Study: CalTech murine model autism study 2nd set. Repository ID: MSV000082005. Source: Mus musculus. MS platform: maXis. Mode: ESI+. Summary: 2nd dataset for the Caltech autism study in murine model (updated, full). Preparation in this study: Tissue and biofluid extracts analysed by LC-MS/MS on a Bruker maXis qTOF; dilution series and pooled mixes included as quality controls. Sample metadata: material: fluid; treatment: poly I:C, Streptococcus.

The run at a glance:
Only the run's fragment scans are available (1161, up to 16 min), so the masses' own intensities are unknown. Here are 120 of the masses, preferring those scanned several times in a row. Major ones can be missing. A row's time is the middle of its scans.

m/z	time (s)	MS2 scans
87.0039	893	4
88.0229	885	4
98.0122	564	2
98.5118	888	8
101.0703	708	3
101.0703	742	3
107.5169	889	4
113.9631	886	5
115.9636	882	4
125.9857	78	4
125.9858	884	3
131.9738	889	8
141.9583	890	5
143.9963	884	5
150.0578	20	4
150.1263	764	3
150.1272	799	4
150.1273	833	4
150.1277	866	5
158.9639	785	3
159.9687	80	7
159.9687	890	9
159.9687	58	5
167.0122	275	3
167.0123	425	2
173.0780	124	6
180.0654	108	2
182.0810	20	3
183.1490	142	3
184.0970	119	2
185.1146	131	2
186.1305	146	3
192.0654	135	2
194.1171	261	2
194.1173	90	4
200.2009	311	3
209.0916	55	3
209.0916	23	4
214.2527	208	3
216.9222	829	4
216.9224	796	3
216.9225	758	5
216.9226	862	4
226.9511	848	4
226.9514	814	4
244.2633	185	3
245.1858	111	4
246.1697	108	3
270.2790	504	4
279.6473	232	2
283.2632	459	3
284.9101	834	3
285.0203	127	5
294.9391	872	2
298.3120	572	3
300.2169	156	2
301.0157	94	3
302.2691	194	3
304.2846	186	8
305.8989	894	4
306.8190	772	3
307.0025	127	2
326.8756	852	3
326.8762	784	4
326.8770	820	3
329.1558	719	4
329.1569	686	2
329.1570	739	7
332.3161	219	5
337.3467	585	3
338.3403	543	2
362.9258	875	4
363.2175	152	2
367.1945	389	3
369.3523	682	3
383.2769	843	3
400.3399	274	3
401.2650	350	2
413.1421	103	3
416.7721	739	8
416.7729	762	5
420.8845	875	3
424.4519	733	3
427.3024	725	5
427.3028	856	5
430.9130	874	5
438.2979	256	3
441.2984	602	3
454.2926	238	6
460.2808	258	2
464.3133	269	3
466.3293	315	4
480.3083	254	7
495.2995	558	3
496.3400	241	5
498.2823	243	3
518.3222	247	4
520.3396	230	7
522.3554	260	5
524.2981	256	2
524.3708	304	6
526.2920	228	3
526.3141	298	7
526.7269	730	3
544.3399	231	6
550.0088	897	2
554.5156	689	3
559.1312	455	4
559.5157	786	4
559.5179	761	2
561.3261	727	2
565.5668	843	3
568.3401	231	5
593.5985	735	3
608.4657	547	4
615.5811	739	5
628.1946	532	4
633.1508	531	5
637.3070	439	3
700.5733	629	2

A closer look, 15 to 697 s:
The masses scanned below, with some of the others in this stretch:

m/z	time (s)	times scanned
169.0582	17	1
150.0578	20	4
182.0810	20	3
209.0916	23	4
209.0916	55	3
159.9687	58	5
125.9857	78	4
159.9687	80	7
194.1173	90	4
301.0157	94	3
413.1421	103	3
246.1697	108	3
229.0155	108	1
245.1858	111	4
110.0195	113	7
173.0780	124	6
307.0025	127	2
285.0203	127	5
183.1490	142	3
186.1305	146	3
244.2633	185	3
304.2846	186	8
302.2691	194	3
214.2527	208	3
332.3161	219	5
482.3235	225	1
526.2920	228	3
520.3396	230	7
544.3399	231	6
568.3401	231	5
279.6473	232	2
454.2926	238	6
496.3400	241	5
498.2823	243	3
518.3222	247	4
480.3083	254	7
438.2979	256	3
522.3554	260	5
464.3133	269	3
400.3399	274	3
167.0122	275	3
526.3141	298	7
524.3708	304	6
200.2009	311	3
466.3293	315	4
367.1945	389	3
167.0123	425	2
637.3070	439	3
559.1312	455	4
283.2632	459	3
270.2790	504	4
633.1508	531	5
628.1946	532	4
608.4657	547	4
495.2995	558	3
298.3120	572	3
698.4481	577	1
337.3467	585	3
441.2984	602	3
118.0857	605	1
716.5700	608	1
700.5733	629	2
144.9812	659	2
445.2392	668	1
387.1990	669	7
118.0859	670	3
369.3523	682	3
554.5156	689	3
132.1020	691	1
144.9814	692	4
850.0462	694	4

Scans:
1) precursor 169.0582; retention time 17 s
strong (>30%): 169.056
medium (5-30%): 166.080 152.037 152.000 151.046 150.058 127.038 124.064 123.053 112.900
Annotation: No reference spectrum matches. No confident formula. Precursor loses H2O to 151.046, CH2O2 to 123.053.

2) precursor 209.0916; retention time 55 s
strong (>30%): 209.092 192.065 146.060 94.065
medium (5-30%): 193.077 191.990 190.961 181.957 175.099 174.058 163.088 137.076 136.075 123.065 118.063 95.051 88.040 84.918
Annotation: Likely Kynurenine, Nc1ccccc1C(=O)CC(N)C(=O)O (C10H12N2O3, [M+H]+). Confidence 0.89. Likely class: Organooxygen compounds. A better scan would help confirm this.
Possible structures for C10H12N2O3 [M+H]+ (probability): Kynurenine, Nc1ccccc1C(=O)CC(N)C(=O)O: 0.89 | something else: 0.11
Peaks: 209.092 C10H13N2O3+ (precursor) | 192.065 C10H10NO3+ loss of NH3 | 146.060 C9H8NO+ loss of CH5NO2 | 136.075 C8H10NO+ (*CC(=O)c1ccccc1N) | 94.065 C6H8N+ (*c1ccccc1N) | 88.040 C3H6NO2+

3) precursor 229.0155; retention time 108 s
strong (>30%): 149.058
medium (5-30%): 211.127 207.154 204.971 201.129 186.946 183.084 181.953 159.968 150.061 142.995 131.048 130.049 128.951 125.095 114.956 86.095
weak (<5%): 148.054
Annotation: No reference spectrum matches. No confident formula. Precursor loses SO3 to 149.058.

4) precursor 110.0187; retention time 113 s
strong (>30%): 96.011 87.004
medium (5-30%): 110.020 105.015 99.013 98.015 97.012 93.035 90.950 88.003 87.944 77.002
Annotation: Reads as inorganic or metal-containing ion. Confidence 0.81.

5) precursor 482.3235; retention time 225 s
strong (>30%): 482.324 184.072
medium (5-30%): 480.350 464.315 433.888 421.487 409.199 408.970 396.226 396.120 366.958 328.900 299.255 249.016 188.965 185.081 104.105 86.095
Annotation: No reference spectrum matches. Candidate ion formulas, none certain: C23H49NO7P+ 0.55; C30H44NO4+ 0.18. If right, neutral C23H48NO7P, [M+H]+. If C23H49NO7P+: assigned ions: 464.315 C23H47NO6P+, 299.255 C18H35O3+, 185.081 C9H13O4+, 184.072 C5H15NO4P+.

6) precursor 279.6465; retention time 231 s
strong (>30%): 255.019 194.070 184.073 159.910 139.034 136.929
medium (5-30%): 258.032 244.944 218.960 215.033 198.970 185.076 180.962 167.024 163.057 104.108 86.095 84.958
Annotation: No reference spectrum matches. No confident formula.

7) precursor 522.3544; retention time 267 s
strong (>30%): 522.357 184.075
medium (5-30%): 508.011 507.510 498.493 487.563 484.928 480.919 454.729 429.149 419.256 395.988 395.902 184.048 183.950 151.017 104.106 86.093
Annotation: Best ion formula, uncertain: C26H53NO7P+.

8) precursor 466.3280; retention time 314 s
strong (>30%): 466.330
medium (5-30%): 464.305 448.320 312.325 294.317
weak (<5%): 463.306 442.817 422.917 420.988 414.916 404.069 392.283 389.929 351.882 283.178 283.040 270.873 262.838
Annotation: A weak lead: LPE O-18:1, C23H48NO6P, [M+H]+. Confidence 0.58.
Peaks: 466.330 C23H49NO6P+ (precursor) | 448.320 C23H47NO5P+ loss of H2O | 312.325 C20H42NO+ | 294.317 C20H40N+

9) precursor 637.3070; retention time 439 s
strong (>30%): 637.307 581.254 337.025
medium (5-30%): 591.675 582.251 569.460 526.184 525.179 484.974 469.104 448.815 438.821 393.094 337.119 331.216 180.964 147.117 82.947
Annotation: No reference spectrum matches. No confident formula.

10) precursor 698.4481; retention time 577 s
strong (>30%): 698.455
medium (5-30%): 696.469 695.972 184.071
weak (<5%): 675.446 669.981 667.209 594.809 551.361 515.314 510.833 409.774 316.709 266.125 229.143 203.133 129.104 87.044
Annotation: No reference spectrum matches. No confident formula.

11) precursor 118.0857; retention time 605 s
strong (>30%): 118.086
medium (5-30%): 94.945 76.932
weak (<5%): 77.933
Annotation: Best ion formula, uncertain: C5H12NO2+.

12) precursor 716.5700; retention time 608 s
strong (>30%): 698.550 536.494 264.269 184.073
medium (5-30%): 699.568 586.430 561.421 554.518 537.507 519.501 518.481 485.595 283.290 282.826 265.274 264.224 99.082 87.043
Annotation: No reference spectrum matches. No confident formula. Precursor loses C6H10O5 to 554.518.

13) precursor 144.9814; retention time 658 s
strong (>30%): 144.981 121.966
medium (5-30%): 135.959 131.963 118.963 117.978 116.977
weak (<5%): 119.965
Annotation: Reads as inorganic or metal-containing ion. Confidence 0.80.

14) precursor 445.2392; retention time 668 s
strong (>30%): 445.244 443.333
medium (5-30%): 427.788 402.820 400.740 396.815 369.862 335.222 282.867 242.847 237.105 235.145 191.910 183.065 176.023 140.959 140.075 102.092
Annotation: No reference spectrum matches. No confident formula.

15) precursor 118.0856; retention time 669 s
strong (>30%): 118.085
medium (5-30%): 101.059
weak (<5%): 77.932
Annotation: Best ion formula, uncertain: C5H12NO2+. A better scan would help confirm this. Confidence 0.85.
Peaks: 118.085 C5H12NO2+ (precursor) | 101.059 C5H9O2+ loss of NH3

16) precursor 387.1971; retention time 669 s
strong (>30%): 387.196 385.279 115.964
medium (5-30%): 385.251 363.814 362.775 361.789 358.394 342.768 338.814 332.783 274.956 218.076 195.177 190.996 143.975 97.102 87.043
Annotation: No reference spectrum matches. No confident formula.

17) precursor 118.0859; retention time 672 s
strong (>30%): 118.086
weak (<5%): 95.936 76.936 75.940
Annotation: Best ion formula, uncertain: C5H12NO2+.

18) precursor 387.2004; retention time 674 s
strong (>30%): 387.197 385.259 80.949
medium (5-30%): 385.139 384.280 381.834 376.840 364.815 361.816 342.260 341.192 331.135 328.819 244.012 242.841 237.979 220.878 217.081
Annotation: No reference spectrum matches. No confident formula. Precursor loses CH2O2 to 341.192, C4H8 to 331.135.

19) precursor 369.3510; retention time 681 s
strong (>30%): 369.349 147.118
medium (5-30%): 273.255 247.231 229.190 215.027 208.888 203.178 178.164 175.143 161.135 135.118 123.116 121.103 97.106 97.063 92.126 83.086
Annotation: Best ion formula, uncertain: C27H45+.

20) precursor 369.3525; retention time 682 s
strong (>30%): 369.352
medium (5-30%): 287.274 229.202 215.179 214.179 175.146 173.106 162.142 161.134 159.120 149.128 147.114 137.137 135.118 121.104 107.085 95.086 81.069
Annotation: The ion is C27H45+.

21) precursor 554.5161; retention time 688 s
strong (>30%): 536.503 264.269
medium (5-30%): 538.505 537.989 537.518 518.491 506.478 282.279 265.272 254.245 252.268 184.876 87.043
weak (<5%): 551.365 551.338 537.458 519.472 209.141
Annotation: Likely the lipid Cer 34:1;O3 (C34H67NO4, [M+H]+). Confidence 0.74.
Peaks: 536.503 C34H66NO3+ loss of H2O | 519.472 C34H63O3+ loss of H2O + NH3 | 518.491 C34H64NO2+ loss of 2 H2O | 282.279 C18H36NO+ | 264.269 C18H34N+ | 252.268 C17H34N+ | 87.043 C4H7O2+

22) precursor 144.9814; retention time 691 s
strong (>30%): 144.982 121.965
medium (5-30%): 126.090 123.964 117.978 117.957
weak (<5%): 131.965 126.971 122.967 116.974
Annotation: Reads as inorganic or metal-containing ion. Confidence 0.80.

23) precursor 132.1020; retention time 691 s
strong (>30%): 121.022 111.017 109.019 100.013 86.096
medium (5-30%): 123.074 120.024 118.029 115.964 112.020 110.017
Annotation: Likely formula C6H13NO2 ([M+H]+, ion C6H14NO2+). Some main peaks are unassigned, so the spectrum may be mixed.

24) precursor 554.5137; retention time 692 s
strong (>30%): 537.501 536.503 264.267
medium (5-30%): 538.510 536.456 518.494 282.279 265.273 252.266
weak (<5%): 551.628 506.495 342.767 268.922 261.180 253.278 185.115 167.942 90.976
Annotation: A weak lead: Cer 34:1;O3, C34H67NO4, [M+H]+. A better scan would help confirm this. Confidence 0.69.
Peaks: 536.503 C34H66NO3+ loss of H2O | 518.494 C34H64NO2+ loss of 2 H2O | 506.495 C33H64NO2+ loss of CH4O2 | 282.279 C18H36NO+ | 264.267 C18H34N+

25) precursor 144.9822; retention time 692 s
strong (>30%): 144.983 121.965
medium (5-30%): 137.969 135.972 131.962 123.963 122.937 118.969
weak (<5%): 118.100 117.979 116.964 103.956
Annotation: Reads as inorganic or metal-containing ion. Confidence 0.80.

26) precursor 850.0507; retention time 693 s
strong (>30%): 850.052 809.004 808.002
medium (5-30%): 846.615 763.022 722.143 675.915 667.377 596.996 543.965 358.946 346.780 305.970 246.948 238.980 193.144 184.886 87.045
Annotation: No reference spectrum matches. No confident formula. Precursor loses C3H6 to 808.002.

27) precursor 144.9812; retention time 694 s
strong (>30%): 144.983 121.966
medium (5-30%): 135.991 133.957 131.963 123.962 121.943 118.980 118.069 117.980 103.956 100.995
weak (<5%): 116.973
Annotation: Reads as inorganic or metal-containing ion. Confidence 0.80.

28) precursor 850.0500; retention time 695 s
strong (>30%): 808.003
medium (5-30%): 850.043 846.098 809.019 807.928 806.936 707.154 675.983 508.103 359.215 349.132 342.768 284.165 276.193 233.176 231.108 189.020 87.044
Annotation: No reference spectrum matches. No confident formula. Precursor loses C3H6 to 808.003.

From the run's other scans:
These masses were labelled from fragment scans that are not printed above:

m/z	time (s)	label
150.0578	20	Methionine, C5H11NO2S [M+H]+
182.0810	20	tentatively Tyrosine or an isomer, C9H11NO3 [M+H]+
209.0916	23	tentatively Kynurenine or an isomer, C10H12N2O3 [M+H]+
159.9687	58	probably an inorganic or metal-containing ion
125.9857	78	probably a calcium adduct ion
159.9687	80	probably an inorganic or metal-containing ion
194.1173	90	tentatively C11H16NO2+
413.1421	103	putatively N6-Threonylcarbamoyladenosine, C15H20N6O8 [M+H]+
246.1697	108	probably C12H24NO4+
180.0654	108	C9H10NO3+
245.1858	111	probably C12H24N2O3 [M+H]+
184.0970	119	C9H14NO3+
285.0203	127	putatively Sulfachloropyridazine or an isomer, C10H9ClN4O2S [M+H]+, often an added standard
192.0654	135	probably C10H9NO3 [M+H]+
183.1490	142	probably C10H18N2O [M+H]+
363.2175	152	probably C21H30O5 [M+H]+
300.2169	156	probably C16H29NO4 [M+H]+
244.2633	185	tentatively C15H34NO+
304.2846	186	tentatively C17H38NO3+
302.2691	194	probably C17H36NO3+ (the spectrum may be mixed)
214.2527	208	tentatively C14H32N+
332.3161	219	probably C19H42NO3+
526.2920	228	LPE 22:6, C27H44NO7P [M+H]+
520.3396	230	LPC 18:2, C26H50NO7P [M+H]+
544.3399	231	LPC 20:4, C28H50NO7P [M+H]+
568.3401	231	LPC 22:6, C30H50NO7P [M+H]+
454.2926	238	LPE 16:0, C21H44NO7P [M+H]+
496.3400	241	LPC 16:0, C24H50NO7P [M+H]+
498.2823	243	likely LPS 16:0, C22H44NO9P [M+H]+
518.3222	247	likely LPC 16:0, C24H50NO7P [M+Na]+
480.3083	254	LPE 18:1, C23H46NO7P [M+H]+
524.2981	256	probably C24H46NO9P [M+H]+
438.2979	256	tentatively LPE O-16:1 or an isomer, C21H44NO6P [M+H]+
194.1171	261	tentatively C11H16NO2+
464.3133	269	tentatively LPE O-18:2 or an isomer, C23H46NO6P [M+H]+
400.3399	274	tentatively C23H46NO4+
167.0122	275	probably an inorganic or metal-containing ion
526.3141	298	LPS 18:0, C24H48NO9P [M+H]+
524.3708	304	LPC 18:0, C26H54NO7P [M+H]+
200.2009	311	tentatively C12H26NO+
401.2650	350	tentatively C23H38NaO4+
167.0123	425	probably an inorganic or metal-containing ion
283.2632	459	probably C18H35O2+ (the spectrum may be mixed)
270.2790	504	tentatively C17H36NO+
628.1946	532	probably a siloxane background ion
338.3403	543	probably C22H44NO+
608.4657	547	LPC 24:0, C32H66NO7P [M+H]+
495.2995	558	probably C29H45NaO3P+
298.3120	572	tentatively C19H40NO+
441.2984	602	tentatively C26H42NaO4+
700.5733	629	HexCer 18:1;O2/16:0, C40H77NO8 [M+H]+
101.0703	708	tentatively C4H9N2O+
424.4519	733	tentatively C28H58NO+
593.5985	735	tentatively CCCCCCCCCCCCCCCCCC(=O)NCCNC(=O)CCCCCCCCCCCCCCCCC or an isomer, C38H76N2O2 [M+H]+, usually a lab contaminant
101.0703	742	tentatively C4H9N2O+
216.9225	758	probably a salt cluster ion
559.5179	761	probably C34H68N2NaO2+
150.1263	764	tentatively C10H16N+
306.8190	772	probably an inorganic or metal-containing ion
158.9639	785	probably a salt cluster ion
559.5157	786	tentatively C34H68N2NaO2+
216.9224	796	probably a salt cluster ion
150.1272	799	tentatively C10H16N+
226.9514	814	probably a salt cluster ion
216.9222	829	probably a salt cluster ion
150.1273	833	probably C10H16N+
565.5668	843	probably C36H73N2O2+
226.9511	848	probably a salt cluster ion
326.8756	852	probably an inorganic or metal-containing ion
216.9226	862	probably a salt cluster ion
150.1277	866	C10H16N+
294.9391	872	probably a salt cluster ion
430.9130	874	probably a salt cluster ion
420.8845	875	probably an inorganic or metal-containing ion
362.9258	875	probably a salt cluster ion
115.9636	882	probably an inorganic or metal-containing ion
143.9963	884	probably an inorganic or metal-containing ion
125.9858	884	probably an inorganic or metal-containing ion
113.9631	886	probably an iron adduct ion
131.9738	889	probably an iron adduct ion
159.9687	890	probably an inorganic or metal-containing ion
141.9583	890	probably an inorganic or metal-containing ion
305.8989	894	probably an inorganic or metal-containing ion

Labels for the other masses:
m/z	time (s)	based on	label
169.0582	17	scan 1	no label
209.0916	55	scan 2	likely Kynurenine, C10H12N2O3 [M+H]+
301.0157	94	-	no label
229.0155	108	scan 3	no label
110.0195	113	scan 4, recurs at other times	probably an inorganic or metal-containing ion (perhaps background, or a peak's tail)
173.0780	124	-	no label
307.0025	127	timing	probably [M+Na]+ of the molecule that gives 285.0203 (putatively Sulfachloropyridazine or an isomer), often an added standard
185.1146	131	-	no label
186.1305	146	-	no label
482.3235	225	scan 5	no label
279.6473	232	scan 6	no label
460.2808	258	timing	probably [M+Na]+ of the molecule that gives 438.2979 (tentatively LPE O-16:1 or an isomer)
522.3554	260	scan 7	tentatively C26H53NO7P+
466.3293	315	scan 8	tentatively LPE O-18:1, C23H48NO6P [M+H]+
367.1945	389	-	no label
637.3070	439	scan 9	no label
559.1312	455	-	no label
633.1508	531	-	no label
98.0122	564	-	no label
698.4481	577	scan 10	no label
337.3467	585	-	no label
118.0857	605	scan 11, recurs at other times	tentatively C5H12NO2+ (perhaps background, or a peak's tail)
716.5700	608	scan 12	no label
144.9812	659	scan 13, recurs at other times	probably an inorganic or metal-containing ion (perhaps background, or a peak's tail)
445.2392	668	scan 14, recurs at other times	no label (perhaps background, or a peak's tail)
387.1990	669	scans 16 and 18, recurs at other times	no label (perhaps background, or a peak's tail)
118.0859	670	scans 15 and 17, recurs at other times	tentatively C5H12NO2+ (perhaps background, or a peak's tail)
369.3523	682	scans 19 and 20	tentatively C27H45+
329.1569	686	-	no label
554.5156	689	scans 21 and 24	likely Cer 34:1;O3, C34H67NO4 [M+H]+
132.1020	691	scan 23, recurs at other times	probably C6H13NO2 [M+H]+ (the spectrum may be mixed) (perhaps background, or a peak's tail)
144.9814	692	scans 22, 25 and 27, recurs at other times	probably an inorganic or metal-containing ion (perhaps background, or a peak's tail)
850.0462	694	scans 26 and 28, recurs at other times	no label (perhaps background, or a peak's tail)
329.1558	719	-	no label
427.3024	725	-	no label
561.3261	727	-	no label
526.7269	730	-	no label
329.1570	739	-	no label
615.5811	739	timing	probably [M+Na]+ of the molecule that gives 593.5985 (C38H76N2O2), usually a lab contaminant
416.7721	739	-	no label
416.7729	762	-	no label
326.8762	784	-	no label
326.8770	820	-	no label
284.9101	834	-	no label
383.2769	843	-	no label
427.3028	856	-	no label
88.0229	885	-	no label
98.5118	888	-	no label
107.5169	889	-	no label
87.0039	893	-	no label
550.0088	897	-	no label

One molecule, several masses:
- At 127 s, 2 masses probably come from one molecule, putatively Sulfachloropyridazine or an isomer (C10H9ClN4O2S), often an added standard: 285.0203 [M+H]+ and 307.0025 [M+Na]+.
- At 256 s, 2 masses probably come from one molecule, tentatively LPE O-16:1 or an isomer (C21H44NO6P): 438.2979 [M+H]+ and 460.2808 [M+Na]+.
- At 735 s, 2 masses probably come from one molecule, tentatively CCCCCCCCCCCCCCCCCC(=O)NCCNC(=O)CCCCCCCCCCCCCCCCC or an isomer (C38H76N2O2), usually a lab contaminant: 593.5985 [M+H]+ and 615.5811 [M+Na]+.